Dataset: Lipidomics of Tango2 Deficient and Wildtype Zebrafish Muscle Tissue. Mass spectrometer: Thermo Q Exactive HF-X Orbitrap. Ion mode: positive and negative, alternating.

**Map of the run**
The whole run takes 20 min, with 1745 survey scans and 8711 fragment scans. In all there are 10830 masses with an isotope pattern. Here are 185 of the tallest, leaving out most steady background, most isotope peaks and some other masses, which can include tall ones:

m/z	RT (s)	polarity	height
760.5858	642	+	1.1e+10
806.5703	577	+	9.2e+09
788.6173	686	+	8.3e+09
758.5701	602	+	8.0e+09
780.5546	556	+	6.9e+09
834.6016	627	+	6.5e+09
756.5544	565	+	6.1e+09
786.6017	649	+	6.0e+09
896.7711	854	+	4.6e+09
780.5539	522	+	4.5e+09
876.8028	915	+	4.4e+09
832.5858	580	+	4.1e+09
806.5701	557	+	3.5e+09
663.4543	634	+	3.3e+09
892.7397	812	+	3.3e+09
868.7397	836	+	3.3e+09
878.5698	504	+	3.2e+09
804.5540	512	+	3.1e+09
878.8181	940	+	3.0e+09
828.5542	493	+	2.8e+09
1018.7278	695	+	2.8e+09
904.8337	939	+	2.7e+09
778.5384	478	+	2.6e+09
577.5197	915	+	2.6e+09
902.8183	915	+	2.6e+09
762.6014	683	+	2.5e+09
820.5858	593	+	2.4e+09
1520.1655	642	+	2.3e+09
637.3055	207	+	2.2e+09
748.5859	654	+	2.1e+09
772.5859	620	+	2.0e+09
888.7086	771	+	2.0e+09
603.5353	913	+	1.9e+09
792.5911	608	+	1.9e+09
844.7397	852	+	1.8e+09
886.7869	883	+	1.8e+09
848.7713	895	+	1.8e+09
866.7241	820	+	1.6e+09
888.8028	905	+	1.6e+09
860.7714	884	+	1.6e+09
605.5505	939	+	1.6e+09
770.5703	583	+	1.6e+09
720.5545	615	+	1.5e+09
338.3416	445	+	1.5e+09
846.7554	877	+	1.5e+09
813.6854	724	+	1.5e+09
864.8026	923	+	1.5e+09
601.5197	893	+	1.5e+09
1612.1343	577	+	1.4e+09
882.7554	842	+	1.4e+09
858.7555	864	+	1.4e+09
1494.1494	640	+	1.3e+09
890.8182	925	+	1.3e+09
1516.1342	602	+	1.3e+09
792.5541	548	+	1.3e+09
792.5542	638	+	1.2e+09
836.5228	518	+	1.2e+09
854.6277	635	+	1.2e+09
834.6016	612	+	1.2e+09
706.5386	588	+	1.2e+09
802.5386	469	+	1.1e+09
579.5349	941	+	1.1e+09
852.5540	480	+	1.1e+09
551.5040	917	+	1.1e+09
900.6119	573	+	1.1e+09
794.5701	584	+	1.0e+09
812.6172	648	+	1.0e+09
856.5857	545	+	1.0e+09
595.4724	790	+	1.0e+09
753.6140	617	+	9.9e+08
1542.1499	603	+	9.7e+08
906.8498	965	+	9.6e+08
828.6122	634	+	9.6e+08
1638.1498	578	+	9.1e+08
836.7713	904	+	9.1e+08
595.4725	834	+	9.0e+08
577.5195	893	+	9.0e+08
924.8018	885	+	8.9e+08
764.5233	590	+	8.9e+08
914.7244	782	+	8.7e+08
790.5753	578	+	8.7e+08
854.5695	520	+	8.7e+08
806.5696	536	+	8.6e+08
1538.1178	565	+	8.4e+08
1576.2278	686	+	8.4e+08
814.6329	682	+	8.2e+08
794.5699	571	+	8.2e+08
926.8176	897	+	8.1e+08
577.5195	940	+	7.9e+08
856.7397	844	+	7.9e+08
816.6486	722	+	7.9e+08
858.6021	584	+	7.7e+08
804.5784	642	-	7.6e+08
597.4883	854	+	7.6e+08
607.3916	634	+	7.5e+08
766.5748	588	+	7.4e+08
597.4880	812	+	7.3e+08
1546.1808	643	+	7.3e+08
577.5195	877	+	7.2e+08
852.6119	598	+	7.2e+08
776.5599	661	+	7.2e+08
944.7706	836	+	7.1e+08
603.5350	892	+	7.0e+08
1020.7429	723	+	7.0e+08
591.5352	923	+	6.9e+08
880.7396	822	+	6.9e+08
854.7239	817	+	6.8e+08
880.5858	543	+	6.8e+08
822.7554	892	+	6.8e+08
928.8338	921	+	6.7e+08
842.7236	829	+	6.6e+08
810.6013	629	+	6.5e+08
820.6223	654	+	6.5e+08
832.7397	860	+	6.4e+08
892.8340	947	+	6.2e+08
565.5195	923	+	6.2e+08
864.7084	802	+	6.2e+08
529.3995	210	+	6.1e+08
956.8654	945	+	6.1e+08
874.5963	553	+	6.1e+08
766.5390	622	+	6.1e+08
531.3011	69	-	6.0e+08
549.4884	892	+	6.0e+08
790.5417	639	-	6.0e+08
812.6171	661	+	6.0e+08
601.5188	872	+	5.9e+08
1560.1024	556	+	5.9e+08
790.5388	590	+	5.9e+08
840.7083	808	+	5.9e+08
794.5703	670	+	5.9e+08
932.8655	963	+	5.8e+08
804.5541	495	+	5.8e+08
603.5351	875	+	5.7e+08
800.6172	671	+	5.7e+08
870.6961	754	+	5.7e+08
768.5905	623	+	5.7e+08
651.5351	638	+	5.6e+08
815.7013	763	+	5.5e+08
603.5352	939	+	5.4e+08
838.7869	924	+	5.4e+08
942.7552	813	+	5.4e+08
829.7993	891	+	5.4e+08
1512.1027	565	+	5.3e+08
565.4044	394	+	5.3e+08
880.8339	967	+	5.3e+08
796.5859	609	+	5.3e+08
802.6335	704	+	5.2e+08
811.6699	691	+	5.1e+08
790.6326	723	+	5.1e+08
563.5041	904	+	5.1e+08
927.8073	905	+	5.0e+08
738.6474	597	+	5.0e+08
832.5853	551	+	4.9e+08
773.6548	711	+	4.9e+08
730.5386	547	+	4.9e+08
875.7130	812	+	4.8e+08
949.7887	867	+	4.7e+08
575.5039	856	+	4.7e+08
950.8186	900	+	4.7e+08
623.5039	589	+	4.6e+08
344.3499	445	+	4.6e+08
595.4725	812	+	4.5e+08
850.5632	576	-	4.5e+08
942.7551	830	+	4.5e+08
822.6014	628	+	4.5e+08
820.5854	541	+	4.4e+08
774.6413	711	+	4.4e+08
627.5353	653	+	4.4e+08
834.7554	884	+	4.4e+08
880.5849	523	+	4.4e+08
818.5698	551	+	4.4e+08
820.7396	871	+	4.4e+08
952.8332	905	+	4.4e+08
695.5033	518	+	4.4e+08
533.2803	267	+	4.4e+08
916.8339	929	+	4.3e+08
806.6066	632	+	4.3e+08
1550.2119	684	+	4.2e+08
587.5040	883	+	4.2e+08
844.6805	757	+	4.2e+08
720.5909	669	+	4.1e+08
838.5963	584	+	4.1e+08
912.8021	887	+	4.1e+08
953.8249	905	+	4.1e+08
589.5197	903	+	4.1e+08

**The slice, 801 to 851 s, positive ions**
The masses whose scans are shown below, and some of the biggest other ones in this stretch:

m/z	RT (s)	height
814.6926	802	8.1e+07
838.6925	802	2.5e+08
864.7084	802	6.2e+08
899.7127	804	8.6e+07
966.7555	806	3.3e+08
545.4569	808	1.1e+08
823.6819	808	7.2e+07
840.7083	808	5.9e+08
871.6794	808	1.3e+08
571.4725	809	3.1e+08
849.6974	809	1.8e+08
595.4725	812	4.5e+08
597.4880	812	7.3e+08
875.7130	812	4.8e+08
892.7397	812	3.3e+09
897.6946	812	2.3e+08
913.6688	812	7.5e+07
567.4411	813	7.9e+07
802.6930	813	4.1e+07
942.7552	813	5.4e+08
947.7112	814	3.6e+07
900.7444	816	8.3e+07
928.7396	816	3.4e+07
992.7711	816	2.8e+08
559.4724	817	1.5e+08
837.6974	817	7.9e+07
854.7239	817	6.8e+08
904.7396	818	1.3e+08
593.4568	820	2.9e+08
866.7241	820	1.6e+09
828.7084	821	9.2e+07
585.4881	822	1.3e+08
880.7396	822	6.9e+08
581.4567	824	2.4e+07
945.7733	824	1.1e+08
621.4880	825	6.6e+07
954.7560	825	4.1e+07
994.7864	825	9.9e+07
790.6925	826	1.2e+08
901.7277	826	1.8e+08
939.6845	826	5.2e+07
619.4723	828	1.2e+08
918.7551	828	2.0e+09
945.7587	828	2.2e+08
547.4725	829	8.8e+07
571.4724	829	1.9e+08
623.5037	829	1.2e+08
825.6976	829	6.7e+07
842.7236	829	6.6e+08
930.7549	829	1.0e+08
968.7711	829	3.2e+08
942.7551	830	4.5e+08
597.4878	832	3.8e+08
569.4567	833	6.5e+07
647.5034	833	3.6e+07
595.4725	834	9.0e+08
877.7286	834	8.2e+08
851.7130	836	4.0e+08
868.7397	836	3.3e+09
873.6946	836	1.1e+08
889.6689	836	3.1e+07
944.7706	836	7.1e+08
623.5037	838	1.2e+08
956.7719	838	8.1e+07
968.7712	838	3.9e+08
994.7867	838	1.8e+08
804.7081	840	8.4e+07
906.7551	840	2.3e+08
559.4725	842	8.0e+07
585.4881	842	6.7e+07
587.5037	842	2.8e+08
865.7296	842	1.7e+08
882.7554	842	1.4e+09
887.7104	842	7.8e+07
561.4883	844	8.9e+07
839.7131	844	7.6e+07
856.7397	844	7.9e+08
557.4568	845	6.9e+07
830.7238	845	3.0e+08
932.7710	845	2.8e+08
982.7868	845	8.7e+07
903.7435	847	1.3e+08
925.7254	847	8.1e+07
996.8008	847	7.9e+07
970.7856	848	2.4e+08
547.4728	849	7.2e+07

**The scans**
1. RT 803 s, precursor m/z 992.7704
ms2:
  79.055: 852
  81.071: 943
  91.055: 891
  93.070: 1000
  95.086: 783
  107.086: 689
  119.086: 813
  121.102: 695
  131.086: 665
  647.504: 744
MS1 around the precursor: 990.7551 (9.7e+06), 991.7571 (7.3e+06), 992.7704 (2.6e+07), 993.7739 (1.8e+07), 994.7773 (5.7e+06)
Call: Likely formula C65H98O6 ([M+NH4]+, ion C65H102NO6+).
Fragment ions: 79.055 C6H7+ | 81.071 C6H9+ | 91.055 C7H7+ | 93.070 C7H9+ | 95.086 C7H11+ | 107.086 C8H11+ | 119.086 C9H11+ | 121.102 C9H13+ | 131.086 C10H11+

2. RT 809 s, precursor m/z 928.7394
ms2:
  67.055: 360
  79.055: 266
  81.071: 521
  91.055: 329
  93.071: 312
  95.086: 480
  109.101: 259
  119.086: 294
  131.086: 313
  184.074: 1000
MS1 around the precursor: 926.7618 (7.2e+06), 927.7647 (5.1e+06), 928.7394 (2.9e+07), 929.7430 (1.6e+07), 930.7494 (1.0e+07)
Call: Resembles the [M+NH4]+ spectrum of TG 58:12 (m/z 940.7389); the precursor differs by -C. (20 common, 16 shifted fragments) Formula C60H94O6, [M+NH4]+. The link is tentative.
Fragment ions: 67.055 C5H7+ | 79.055 C6H7+ | 81.071 C6H9+ | 91.055 C7H7+ | 93.071 C7H9+ | 95.086 C7H11+ | 109.101 C8H13+ | 119.086 C9H11+ | 131.086 C10H11+

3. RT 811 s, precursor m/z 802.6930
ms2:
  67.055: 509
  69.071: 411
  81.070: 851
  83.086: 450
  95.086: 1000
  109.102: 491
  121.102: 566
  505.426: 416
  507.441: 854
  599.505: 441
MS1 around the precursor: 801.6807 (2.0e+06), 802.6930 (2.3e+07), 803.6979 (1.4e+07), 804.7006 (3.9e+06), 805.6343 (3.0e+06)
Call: [M+NH4]+ of TG 47:4, C50H88O6 (rule-based lipid annotation).
Fragment ions: 67.055 C5H7+ | 69.071 C5H9+ | 81.070 C6H9+ | 83.086 C6H11+ | 95.086 C7H11+ | 109.102 C8H13+ | 121.102 C9H13+ | 505.426 C32H57O4+ | 507.441 C32H59O4+ | 599.505 C39H67O4+

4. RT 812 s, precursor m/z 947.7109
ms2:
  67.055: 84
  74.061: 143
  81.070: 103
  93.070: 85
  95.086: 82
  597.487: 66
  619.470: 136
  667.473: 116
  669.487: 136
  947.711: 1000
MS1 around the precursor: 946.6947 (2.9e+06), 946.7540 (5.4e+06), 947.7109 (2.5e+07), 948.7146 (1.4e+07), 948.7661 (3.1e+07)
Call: Composition C61H96NaO6+; not identified further.
Fragment ions: 67.055 C5H7+ | 81.070 C6H9+ | 93.070 C7H9+ | 95.086 C7H11+ | 597.487 C37H66NaO4+ | 619.470 C39H64NaO4+ | 669.487 C43H66NaO4+ | 947.711 precursor

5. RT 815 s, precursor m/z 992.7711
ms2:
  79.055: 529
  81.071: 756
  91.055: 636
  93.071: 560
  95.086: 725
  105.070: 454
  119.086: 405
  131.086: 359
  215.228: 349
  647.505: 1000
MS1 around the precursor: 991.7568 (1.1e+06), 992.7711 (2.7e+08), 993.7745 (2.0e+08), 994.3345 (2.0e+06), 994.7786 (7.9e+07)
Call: Likely formula C65H98O6 ([M+NH4]+, ion C65H102NO6+).
Fragment ions: 79.055 C6H7+ | 81.071 C6H9+ | 91.055 C7H7+ | 93.071 C7H9+ | 95.086 C7H11+ | 105.070 C8H9+ | 119.086 C9H11+ | 131.086 C10H11+ | 647.505 C43H67O4+

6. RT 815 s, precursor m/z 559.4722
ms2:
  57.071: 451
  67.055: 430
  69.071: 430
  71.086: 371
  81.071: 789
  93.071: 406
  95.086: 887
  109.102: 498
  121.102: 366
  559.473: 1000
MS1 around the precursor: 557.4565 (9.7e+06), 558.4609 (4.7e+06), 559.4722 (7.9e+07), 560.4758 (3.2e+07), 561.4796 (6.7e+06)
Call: Ion formula probably C36H63O4+.
Fragment ions: 57.071 C4H9+ | 67.055 C5H7+ | 69.071 C5H9+ | 71.086 C5H11+ | 81.071 C6H9+ | 93.071 C7H9+ | 95.086 C7H11+ | 109.102 C8H13+ | 121.102 C9H13+ | 559.473 precursor

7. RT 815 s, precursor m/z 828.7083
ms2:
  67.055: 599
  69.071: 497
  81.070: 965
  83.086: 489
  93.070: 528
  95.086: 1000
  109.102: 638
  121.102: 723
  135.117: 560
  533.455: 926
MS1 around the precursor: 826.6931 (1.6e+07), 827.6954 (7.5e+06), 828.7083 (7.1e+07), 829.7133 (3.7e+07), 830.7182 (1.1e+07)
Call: Lipid: TG 49:5 (C52H90O6, [M+NH4]+).
Fragment ions: 67.055 C5H7+ | 69.071 C5H9+ | 81.070 C6H9+ | 83.086 C6H11+ | 93.070 C7H9+ | 95.086 C7H11+ | 109.102 C8H13+ | 121.102 C9H13+ | 135.117 C10H15+

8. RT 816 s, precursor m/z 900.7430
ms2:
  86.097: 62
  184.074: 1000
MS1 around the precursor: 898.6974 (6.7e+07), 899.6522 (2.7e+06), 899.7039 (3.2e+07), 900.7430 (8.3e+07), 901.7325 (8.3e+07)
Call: Likely formula C52H102NO8P ([M+H]+, ion C52H103NO8P+). Class: Glycerophospholipids.
Fragment ions: 86.097 C5H12N+ | 184.074 C5H15NO4P+

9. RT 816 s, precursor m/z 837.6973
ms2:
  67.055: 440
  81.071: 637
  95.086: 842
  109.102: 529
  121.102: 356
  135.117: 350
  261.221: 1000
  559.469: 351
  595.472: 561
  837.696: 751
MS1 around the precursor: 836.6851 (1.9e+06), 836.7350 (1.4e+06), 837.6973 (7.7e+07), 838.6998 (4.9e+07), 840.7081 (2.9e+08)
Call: Ion formula probably C54H93O6+.
Fragment ions: 67.055 C5H7+ | 81.071 C6H9+ | 95.086 C7H11+ | 109.102 C8H13+ | 121.102 C9H13+ | 135.117 C10H15+ | 261.221 C18H29O+ | 837.696 precursor

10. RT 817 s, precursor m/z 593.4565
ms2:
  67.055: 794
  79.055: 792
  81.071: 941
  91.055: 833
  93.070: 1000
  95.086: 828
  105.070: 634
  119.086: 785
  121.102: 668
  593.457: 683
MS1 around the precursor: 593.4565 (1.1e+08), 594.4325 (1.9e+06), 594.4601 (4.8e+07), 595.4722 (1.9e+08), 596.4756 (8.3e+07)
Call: Composition C39H61O4+; not identified further.
Fragment ions: 67.055 C5H7+ | 79.055 C6H7+ | 81.071 C6H9+ | 91.055 C7H7+ | 93.070 C7H9+ | 95.086 C7H11+ | 105.070 C8H9+ | 119.086 C9H11+ | 121.102 C9H13+ | 593.457 precursor

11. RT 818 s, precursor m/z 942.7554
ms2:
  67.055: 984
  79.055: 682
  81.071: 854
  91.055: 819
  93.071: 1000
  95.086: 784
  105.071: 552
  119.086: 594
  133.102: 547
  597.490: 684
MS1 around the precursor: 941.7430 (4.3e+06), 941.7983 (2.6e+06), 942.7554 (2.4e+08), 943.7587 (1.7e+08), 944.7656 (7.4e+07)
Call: Likely formula C61H96O6 ([M+NH4]+, ion C61H100NO6+).
Fragment ions: 67.055 C5H7+ | 79.055 C6H7+ | 81.071 C6H9+ | 91.055 C7H7+ | 93.071 C7H9+ | 95.086 C7H11+ | 105.071 C8H9+ | 119.086 C9H11+ | 133.102 C10H13+ | 597.490 C39H65O4+

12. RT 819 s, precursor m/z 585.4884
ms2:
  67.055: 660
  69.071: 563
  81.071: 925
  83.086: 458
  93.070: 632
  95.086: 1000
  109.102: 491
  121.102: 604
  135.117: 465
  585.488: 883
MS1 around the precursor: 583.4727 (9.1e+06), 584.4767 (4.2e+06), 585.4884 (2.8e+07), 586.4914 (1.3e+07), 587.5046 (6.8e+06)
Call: Composition C38H65O4+; not identified further.
Fragment ions: 67.055 C5H7+ | 69.071 C5H9+ | 81.071 C6H9+ | 83.086 C6H11+ | 93.070 C7H9+ | 95.086 C7H11+ | 109.102 C8H13+ | 121.102 C9H13+ | 135.117 C10H15+ | 585.488 precursor

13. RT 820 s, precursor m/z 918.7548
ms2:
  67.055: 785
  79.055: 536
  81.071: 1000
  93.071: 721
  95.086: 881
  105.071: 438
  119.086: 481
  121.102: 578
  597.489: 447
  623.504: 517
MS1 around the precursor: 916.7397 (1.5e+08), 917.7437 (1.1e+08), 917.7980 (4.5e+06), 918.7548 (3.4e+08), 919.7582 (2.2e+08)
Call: triacylglycerol; TG 56:9; C59H96O6; [M+NH4]+.
Fragment ions: 67.055 C5H7+ | 79.055 C6H7+ | 81.071 C6H9+ | 93.071 C7H9+ | 95.086 C7H11+ | 105.071 C8H9+ | 119.086 C9H11+ | 121.102 C9H13+ | 597.489 C39H65O4+

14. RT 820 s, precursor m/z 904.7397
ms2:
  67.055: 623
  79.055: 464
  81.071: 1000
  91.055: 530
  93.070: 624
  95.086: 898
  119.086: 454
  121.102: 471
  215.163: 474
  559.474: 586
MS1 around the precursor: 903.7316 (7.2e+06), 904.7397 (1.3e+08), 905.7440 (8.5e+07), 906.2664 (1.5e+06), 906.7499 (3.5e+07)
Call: Likely formula C58H94O6 ([M+NH4]+, ion C58H98NO6+). Class: Glycerolipids.
Fragment ions: 67.055 C5H7+ | 79.055 C6H7+ | 81.071 C6H9+ | 91.055 C7H7+ | 93.070 C7H9+ | 95.086 C7H11+ | 119.086 C9H11+ | 121.102 C9H13+ | 559.474 C36H63O4+

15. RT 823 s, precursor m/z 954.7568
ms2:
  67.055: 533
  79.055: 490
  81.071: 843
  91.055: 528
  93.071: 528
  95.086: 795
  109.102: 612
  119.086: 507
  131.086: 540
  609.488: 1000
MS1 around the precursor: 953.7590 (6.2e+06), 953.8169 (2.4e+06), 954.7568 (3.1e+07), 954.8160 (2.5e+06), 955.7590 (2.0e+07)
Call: Composition C62H100NO6+; not identified further. Class: Glycerolipids.
Fragment ions: 67.055 C5H7+ | 79.055 C6H7+ | 81.071 C6H9+ | 91.055 C7H7+ | 93.071 C7H9+ | 95.086 C7H11+ | 109.102 C8H13+ | 119.086 C9H11+ | 131.086 C10H11+

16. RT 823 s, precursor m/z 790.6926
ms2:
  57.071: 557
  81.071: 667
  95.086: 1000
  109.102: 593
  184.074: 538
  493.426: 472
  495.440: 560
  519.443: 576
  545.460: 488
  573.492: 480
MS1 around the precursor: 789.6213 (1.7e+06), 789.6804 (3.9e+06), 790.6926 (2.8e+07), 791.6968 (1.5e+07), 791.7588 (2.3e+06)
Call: triacylglycerol; TG 46:3; C49H88O6; [M+NH4]+.
Fragment ions: 57.071 C4H9+ | 81.071 C6H9+ | 95.086 C7H11+ | 109.102 C8H13+ | 493.426 C31H57O4+ | 519.443 C33H59O4+ | 545.460 C35H61O4+ | 573.492 C37H65O4+

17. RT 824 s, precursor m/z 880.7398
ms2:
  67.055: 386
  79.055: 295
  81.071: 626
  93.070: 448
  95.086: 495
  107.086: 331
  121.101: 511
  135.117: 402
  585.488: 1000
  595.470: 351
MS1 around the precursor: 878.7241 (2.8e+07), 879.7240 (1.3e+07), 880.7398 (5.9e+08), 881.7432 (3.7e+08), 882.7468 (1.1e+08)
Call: triacylglycerol; TG 53:7; C56H94O6; [M+NH4]+. Only the total of carbons and double bonds is known.
Fragment ions: 67.055 C5H7+ | 79.055 C6H7+ | 81.071 C6H9+ | 93.070 C7H9+ | 95.086 C7H11+ | 107.086 C8H11+ | 121.101 C9H13+ | 135.117 C10H15+ | 585.488 C38H65O4+

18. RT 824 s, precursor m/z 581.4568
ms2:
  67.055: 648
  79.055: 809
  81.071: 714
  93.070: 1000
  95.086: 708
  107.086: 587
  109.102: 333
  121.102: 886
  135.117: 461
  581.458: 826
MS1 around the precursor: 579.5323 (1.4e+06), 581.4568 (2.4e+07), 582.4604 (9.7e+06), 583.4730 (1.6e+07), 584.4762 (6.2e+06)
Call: Composition C38H61O4+; not identified further.
Fragment ions: 67.055 C5H7+ | 79.055 C6H7+ | 81.071 C6H9+ | 93.070 C7H9+ | 95.086 C7H11+ | 107.086 C8H11+ | 109.102 C8H13+ | 121.102 C9H13+ | 135.117 C10H15+ | 581.458 precursor

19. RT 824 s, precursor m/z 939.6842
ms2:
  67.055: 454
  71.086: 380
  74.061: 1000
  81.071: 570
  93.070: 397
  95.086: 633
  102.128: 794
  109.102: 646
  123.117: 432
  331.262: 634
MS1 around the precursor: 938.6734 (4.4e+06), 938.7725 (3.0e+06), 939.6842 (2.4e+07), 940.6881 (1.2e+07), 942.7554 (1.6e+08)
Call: Elutes with scan 13, and together they fit one molecule, C59H96O6, as [M+NH4]+ there and [M+K]+ here. The ion is then C59H96KO6+.
Fragment ions: 67.055 C5H7+ | 71.086 C5H11+ | 81.071 C6H9+ | 93.070 C7H9+ | 95.086 C7H11+ | 109.102 C8H13+ | 123.117 C9H15+

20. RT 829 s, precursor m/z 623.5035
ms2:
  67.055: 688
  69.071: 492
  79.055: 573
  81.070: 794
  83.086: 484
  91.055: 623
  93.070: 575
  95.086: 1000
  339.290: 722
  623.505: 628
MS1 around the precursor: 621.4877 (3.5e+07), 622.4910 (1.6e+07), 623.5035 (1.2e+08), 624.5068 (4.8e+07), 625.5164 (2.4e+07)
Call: Composition C41H67O4+; not identified further.
Fragment ions: 67.055 C5H7+ | 69.071 C5H9+ | 79.055 C6H7+ | 81.070 C6H9+ | 83.086 C6H11+ | 91.055 C7H7+ | 93.070 C7H9+ | 95.086 C7H11+ | 339.290 C21H39O3+ | 623.505 precursor

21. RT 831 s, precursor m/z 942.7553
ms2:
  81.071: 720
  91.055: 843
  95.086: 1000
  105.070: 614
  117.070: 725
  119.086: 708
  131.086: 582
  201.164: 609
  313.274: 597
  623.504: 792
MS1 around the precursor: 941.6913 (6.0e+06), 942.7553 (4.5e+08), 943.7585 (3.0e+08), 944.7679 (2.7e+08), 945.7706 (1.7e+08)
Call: Likely formula C61H96O6 ([M+NH4]+, ion C61H100NO6+).
Fragment ions: 81.071 C6H9+ | 91.055 C7H7+ | 95.086 C7H11+ | 105.070 C8H9+ | 117.070 C9H9+ | 119.086 C9H11+ | 131.086 C10H11+ | 201.164 C15H21+ | 313.274 C19H37O3+ | 623.504 C41H67O4+

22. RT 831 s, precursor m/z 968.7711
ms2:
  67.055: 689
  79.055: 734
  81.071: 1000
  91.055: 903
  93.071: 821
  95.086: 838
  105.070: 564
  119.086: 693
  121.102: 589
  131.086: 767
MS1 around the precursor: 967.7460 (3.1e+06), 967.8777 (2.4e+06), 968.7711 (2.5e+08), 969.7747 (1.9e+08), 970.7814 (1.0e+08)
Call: Likely formula C63H98O6 ([M+NH4]+, ion C63H102NO6+). Class: Glycerolipids.
Fragment ions: 67.055 C5H7+ | 79.055 C6H7+ | 81.071 C6H9+ | 91.055 C7H7+ | 93.071 C7H9+ | 95.086 C7H11+ | 105.070 C8H9+ | 119.086 C9H11+ | 121.102 C9H13+ | 131.086 C10H11+

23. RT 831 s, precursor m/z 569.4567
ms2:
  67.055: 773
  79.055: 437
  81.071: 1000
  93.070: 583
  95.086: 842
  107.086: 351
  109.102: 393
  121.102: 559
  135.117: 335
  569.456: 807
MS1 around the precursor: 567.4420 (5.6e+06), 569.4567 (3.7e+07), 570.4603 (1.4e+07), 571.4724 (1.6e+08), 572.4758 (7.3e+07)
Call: Ion formula probably C35H62NaO4+. This ion alone may not settle the call.
Fragment ions: 67.055 C5H7+ | 79.055 C6H7+ | 81.071 C6H9+ | 93.070 C7H9+ | 95.086 C7H11+ | 107.086 C8H11+ | 109.102 C8H13+ | 121.102 C9H13+ | 135.117 C10H15+ | 569.456 precursor

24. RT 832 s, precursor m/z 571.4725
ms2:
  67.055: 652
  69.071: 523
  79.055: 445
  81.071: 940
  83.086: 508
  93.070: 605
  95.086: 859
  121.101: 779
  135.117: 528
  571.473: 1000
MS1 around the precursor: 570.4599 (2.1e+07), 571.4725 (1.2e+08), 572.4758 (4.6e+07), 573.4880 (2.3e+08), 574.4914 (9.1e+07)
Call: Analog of DG 36:6; mass difference -42.0106, -C2H2O. (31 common, 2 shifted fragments) Likely C37H62O4, observed as [M+H]+. The formula is firmer than the structure.
Fragment ions: 67.055 C5H7+ | 69.071 C5H9+ | 79.055 C6H7+ | 81.071 C6H9+ | 83.086 C6H11+ | 93.070 C7H9+ | 95.086 C7H11+ | 121.101 C9H13+ | 135.117 C10H15+ | 571.473 precursor

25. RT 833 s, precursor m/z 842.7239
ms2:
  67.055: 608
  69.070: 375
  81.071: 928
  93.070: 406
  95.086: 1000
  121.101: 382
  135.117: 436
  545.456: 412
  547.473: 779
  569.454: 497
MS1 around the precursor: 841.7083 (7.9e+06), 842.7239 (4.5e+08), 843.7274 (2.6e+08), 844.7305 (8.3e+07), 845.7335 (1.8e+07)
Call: Ion formula probably C53H96NO6+.
Fragment ions: 67.055 C5H7+ | 69.070 C5H9+ | 81.071 C6H9+ | 93.070 C7H9+ | 95.086 C7H11+ | 121.101 C9H13+ | 135.117 C10H15+ | 547.473 C35H63O4+

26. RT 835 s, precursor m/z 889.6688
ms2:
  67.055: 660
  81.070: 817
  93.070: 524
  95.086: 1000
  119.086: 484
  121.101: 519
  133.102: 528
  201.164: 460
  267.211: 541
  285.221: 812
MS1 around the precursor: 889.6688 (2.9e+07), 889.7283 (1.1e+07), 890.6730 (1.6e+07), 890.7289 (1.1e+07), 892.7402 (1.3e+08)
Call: Ion formula probably C55H94KO6+.
Fragment ions: 67.055 C5H7+ | 81.070 C6H9+ | 93.070 C7H9+ | 95.086 C7H11+ | 119.086 C9H11+ | 121.101 C9H13+ | 133.102 C10H13+ | 201.164 C15H21+ | 267.211 C20H27+

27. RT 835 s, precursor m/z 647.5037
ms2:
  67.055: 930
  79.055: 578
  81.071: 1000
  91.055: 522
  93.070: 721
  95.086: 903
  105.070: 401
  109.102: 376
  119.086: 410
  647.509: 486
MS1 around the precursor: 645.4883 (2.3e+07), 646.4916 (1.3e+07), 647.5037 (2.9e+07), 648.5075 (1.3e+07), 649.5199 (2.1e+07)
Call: Likely formula C43H68O5 ([M+H-H2O]+, ion C43H67O4+).
Fragment ions: 67.055 C5H7+ | 79.055 C6H7+ | 81.071 C6H9+ | 91.055 C7H7+ | 93.070 C7H9+ | 95.086 C7H11+ | 105.070 C8H9+ | 109.102 C8H13+ | 119.086 C9H11+ | 647.509 precursor

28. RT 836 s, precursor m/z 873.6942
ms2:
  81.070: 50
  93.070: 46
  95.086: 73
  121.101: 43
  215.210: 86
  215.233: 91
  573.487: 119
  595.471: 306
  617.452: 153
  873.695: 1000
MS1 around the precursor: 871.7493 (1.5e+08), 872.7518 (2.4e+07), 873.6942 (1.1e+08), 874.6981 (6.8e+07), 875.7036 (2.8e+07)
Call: Elutes with scan 26, and together they fit one molecule, C55H94O6, as [M+K]+ there and [M+Na]+ here. So this ion is probably C55H94NaO6+.
Fragment ions: 81.070 C6H9+ | 93.070 C7H9+ | 95.086 C7H11+ | 121.101 C9H13+ | 573.487 C35H66NaO4+ | 595.471 C37H64NaO4+ | 873.695 precursor

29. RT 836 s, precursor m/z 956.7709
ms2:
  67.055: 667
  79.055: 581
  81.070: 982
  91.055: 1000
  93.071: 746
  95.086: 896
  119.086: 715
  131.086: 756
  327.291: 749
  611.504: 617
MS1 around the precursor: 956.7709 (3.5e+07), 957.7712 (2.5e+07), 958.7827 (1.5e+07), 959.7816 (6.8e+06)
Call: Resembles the [M+NH4]+ spectrum of TG 58:12 (m/z 940.7389); the precursor differs by +CH4. 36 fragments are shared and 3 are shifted. That gives C62H98O6 ([M+NH4]+). The formula is firmer than the structure.
Fragment ions: 67.055 C5H7+ | 79.055 C6H7+ | 81.070 C6H9+ | 91.055 C7H7+ | 93.071 C7H9+ | 95.086 C7H11+ | 119.086 C9H11+ | 131.086 C10H11+ | 327.291 C20H39O3+ | 611.504 C40H67O4+

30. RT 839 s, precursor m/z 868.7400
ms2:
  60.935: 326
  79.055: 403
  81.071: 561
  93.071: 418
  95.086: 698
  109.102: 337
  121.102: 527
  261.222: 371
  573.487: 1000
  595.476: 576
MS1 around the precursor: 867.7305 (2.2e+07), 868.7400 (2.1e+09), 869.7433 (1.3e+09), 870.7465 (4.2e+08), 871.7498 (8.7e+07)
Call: Appears at about the same time as scan 28, and together they fit one molecule, C55H94O6, as [M+Na]+ there and [M+NH4]+ here. triacylglycerol; TG 52:6; C55H94O6; [M+NH4]+.
Fragment ions: 79.055 C6H7+ | 81.071 C6H9+ | 93.071 C7H9+ | 95.086 C7H11+ | 109.102 C8H13+ | 121.102 C9H13+ | 261.222 C18H29O+ | 595.476 C39H63O4+

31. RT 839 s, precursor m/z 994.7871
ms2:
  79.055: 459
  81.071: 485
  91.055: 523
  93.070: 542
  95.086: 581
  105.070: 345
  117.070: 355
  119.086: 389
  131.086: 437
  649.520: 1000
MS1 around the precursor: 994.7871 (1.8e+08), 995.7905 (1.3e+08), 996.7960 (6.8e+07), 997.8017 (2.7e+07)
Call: Ion formula probably C65H104NO6+.
Fragment ions: 79.055 C6H7+ | 81.071 C6H9+ | 91.055 C7H7+ | 93.070 C7H9+ | 95.086 C7H11+ | 105.070 C8H9+ | 117.070 C9H9+ | 119.086 C9H11+ | 131.086 C10H11+ | 649.520 C43H69O4+

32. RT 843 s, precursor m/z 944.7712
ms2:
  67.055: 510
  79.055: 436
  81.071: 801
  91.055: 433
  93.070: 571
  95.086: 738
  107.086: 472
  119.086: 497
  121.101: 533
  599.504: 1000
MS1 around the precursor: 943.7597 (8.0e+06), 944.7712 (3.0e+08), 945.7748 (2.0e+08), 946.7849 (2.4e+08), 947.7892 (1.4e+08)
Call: Level 3: TG 58:10 | C61H98O6 | [M+NH4]+.
Fragment ions: 67.055 C5H7+ | 79.055 C6H7+ | 81.071 C6H9+ | 91.055 C7H7+ | 93.070 C7H9+ | 95.086 C7H11+ | 107.086 C8H11+ | 119.086 C9H11+ | 121.101 C9H13+

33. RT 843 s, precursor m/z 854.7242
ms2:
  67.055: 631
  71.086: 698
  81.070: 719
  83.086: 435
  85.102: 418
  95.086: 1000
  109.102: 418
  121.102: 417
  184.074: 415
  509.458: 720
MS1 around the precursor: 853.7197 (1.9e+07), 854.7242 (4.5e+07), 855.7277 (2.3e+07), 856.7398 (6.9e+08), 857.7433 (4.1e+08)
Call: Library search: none. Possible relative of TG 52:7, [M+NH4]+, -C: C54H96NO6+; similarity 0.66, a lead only. Formula: undetermined. Small ions: 121.102 C9H13+, 109.102 C8H13+, 95.086 C7H11+, 85.102 C6H13+, 83.086 C6H11+, 81.070 C6H9+, 67.055 C5H7+.

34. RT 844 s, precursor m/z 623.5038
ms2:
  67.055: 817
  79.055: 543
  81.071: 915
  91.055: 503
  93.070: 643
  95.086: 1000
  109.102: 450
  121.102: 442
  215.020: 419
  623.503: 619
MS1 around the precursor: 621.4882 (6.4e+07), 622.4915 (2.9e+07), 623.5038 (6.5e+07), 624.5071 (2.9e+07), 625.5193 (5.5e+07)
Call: Ion formula probably C41H67O4+.
Fragment ions: 67.055 C5H7+ | 79.055 C6H7+ | 81.071 C6H9+ | 91.055 C7H7+ | 93.070 C7H9+ | 95.086 C7H11+ | 109.102 C8H13+ | 121.102 C9H13+ | 623.503 precursor

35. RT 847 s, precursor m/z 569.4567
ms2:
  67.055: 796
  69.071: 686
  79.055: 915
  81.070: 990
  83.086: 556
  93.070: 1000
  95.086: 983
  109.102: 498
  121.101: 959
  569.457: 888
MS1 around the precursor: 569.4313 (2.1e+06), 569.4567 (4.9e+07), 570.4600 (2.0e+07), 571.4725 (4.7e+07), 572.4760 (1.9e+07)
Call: Composition C35H62NaO4+; not identified further. This ion alone may not settle the call.
Fragment ions: 67.055 C5H7+ | 69.071 C5H9+ | 79.055 C6H7+ | 81.070 C6H9+ | 83.086 C6H11+ | 93.070 C7H9+ | 95.086 C7H11+ | 109.102 C8H13+ | 121.101 C9H13+ | 569.457 precursor

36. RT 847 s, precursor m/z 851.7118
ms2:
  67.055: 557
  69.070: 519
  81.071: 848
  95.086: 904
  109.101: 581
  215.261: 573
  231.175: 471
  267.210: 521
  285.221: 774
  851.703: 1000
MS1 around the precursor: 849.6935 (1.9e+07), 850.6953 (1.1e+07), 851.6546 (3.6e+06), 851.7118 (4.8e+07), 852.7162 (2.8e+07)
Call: Comes out with scan 30, and the two masses fit one molecule, C55H94O6, as [M+NH4]+ there and [M+H]+ here. Going by this scan only: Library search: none. Formula: undetermined. Small ions: 109.101 C8H13+, 95.086 C7H11+, 81.071 C6H9+, 69.070 C5H9+, 67.055 C5H7+.

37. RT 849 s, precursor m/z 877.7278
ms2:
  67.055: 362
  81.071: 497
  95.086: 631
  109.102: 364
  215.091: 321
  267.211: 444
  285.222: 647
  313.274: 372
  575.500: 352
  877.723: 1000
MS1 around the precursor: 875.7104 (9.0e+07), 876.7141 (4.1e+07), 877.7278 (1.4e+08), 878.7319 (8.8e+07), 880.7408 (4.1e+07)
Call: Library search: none. Formula: undetermined. Small ions: 109.102 C8H13+, 95.086 C7H11+, 81.071 C6H9+, 67.055 C5H7+.

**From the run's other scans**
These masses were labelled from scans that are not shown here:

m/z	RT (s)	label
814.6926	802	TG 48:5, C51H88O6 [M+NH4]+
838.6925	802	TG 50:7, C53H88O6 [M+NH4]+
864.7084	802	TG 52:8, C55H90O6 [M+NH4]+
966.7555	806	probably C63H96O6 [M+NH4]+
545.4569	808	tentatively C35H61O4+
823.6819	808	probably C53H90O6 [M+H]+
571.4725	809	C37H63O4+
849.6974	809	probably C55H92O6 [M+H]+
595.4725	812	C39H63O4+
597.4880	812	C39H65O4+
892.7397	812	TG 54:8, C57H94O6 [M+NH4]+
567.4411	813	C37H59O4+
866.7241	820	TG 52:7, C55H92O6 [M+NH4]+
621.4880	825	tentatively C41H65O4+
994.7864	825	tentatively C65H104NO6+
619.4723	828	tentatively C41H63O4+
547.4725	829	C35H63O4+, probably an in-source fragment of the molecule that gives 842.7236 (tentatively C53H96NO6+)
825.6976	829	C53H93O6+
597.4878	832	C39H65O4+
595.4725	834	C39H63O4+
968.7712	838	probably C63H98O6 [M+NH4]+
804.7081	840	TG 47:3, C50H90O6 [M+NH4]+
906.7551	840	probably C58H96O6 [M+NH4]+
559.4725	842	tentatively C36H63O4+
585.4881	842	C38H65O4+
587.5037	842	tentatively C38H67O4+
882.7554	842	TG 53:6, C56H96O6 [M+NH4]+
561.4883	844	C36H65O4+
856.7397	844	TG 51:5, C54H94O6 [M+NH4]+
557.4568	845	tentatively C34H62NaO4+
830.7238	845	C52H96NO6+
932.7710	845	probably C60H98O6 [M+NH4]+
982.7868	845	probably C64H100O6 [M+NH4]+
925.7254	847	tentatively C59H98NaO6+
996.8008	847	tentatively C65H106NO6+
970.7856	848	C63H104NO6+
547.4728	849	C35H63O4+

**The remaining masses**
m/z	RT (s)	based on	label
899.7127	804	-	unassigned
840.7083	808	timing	probably [M+NH4]+ of the molecule that gives 823.6819 (C53H90O6)
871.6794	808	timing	probably [M+Na]+ of the molecule that gives 849.6974 (C55H92O6)
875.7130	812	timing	probably [M+H]+ of the molecule that gives 892.7397 (TG 54:8)
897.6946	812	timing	probably [M+Na]+ of the molecule that gives 892.7397 (TG 54:8)
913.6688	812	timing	probably [M+K]+ of the molecule that gives 892.7397 (TG 54:8)
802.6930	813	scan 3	TG 47:4, C50H88O6 [M+NH4]+
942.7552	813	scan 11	probably C61H96O6 [M+NH4]+
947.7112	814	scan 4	C61H96NaO6+
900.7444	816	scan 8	probably C52H102NO8P [M+H]+
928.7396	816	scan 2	probably C60H94O6 [M+NH4]+
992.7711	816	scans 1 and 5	probably C65H98O6 [M+NH4]+
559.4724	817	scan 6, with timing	C36H63O4+, probably an in-source fragment of the molecule that gives 904.7396 (C58H94O6)
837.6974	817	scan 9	tentatively C54H93O6+
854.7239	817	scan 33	unassigned
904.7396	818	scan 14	probably C58H94O6 [M+NH4]+
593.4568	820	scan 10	C39H61O4+
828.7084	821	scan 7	TG 49:5, C52H90O6 [M+NH4]+
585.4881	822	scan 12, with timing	C38H65O4+, probably an in-source fragment of the molecule that gives 880.7396 (TG 53:7)
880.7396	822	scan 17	TG 53:7, C56H94O6 [M+NH4]+
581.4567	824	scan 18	C38H61O4+
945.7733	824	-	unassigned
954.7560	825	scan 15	C62H100NO6+
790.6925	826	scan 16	TG 46:3, C49H88O6 [M+NH4]+
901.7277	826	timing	probably [M+H]+ of the molecule that gives 918.7551 (TG 56:9)
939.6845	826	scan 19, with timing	probably [M+K]+ of the molecule that gives 918.7551 (TG 56:9)
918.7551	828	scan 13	TG 56:9, C59H96O6 [M+NH4]+
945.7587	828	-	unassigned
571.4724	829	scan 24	probably C37H62O4 [M+H]+
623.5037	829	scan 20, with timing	C41H67O4+, probably an in-source fragment of the molecule that gives 942.7551 (C61H96O6)
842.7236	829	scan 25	tentatively C53H96NO6+
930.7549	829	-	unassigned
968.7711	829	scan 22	probably C63H98O6 [M+NH4]+
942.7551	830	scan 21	probably C61H96O6 [M+NH4]+
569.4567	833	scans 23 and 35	tentatively C35H62NaO4+
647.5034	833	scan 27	probably C43H68O5 [M+H-H2O]+
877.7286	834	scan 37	unassigned
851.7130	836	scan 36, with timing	probably [M+H]+ of the molecule that gives 868.7397 (TG 52:6)
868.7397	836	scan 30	TG 52:6, C55H94O6 [M+NH4]+
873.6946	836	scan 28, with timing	probably [M+Na]+ of the molecule that gives 868.7397 (TG 52:6)
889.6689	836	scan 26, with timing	probably [M+K]+ of the molecule that gives 868.7397 (TG 52:6)
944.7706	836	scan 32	TG 58:10, C61H98O6 [M+NH4]+
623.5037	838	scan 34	tentatively C41H67O4+
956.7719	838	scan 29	probably C62H98O6 [M+NH4]+
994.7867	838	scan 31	tentatively C65H104NO6+
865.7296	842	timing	probably [M+H]+ of the molecule that gives 882.7554 (TG 53:6)
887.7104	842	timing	probably [M+Na]+ of the molecule that gives 882.7554 (TG 53:6)
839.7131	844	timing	probably [M+H]+ of the molecule that gives 856.7397 (TG 51:5)
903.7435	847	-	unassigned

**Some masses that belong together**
- At 808 s, 2 masses probably come from one molecule, C53H90O6: 823.6819 [M+H]+ and 840.7083 [M+NH4]+.
- At 809 s, 2 masses probably come from one molecule, C55H92O6: 849.6974 [M+H]+ and 871.6794 [M+Na]+.
- At 812 s, 4 masses probably come from one molecule, TG 54:8 (C57H94O6): 892.7397 [M+NH4]+, 875.7130 [M+H]+, 897.6946 [M+Na]+ and 913.6688 [M+K]+.
- At 818 s, 2 masses probably come from one molecule, C58H94O6: 904.7396 [M+NH4]+ and 559.4724 fragment.
- At 822 s, 2 masses probably come from one molecule, TG 53:7 (C56H94O6): 880.7396 [M+NH4]+ and 585.4881 fragment.
- At 828 s, 3 masses probably come from one molecule, TG 56:9 (C59H96O6): 918.7551 [M+NH4]+, 901.7277 [M+H]+ and 939.6845 [M+K]+.
- At 830 s, 2 masses probably come from one molecule, C61H96O6: 942.7551 [M+NH4]+ and 623.5037 fragment.
- At 836 s, 4 masses probably come from one molecule, TG 52:6 (C55H94O6): 868.7397 [M+NH4]+, 851.7130 [M+H]+, 873.6946 [M+Na]+ and 889.6689 [M+K]+.
- At 842 s, 3 masses probably come from one molecule, TG 53:6 (C56H96O6): 882.7554 [M+NH4]+, 865.7296 [M+H]+ and 887.7104 [M+Na]+.
- At 844 s, 2 masses probably come from one molecule, TG 51:5 (C54H94O6): 856.7397 [M+NH4]+ and 839.7131 [M+H]+.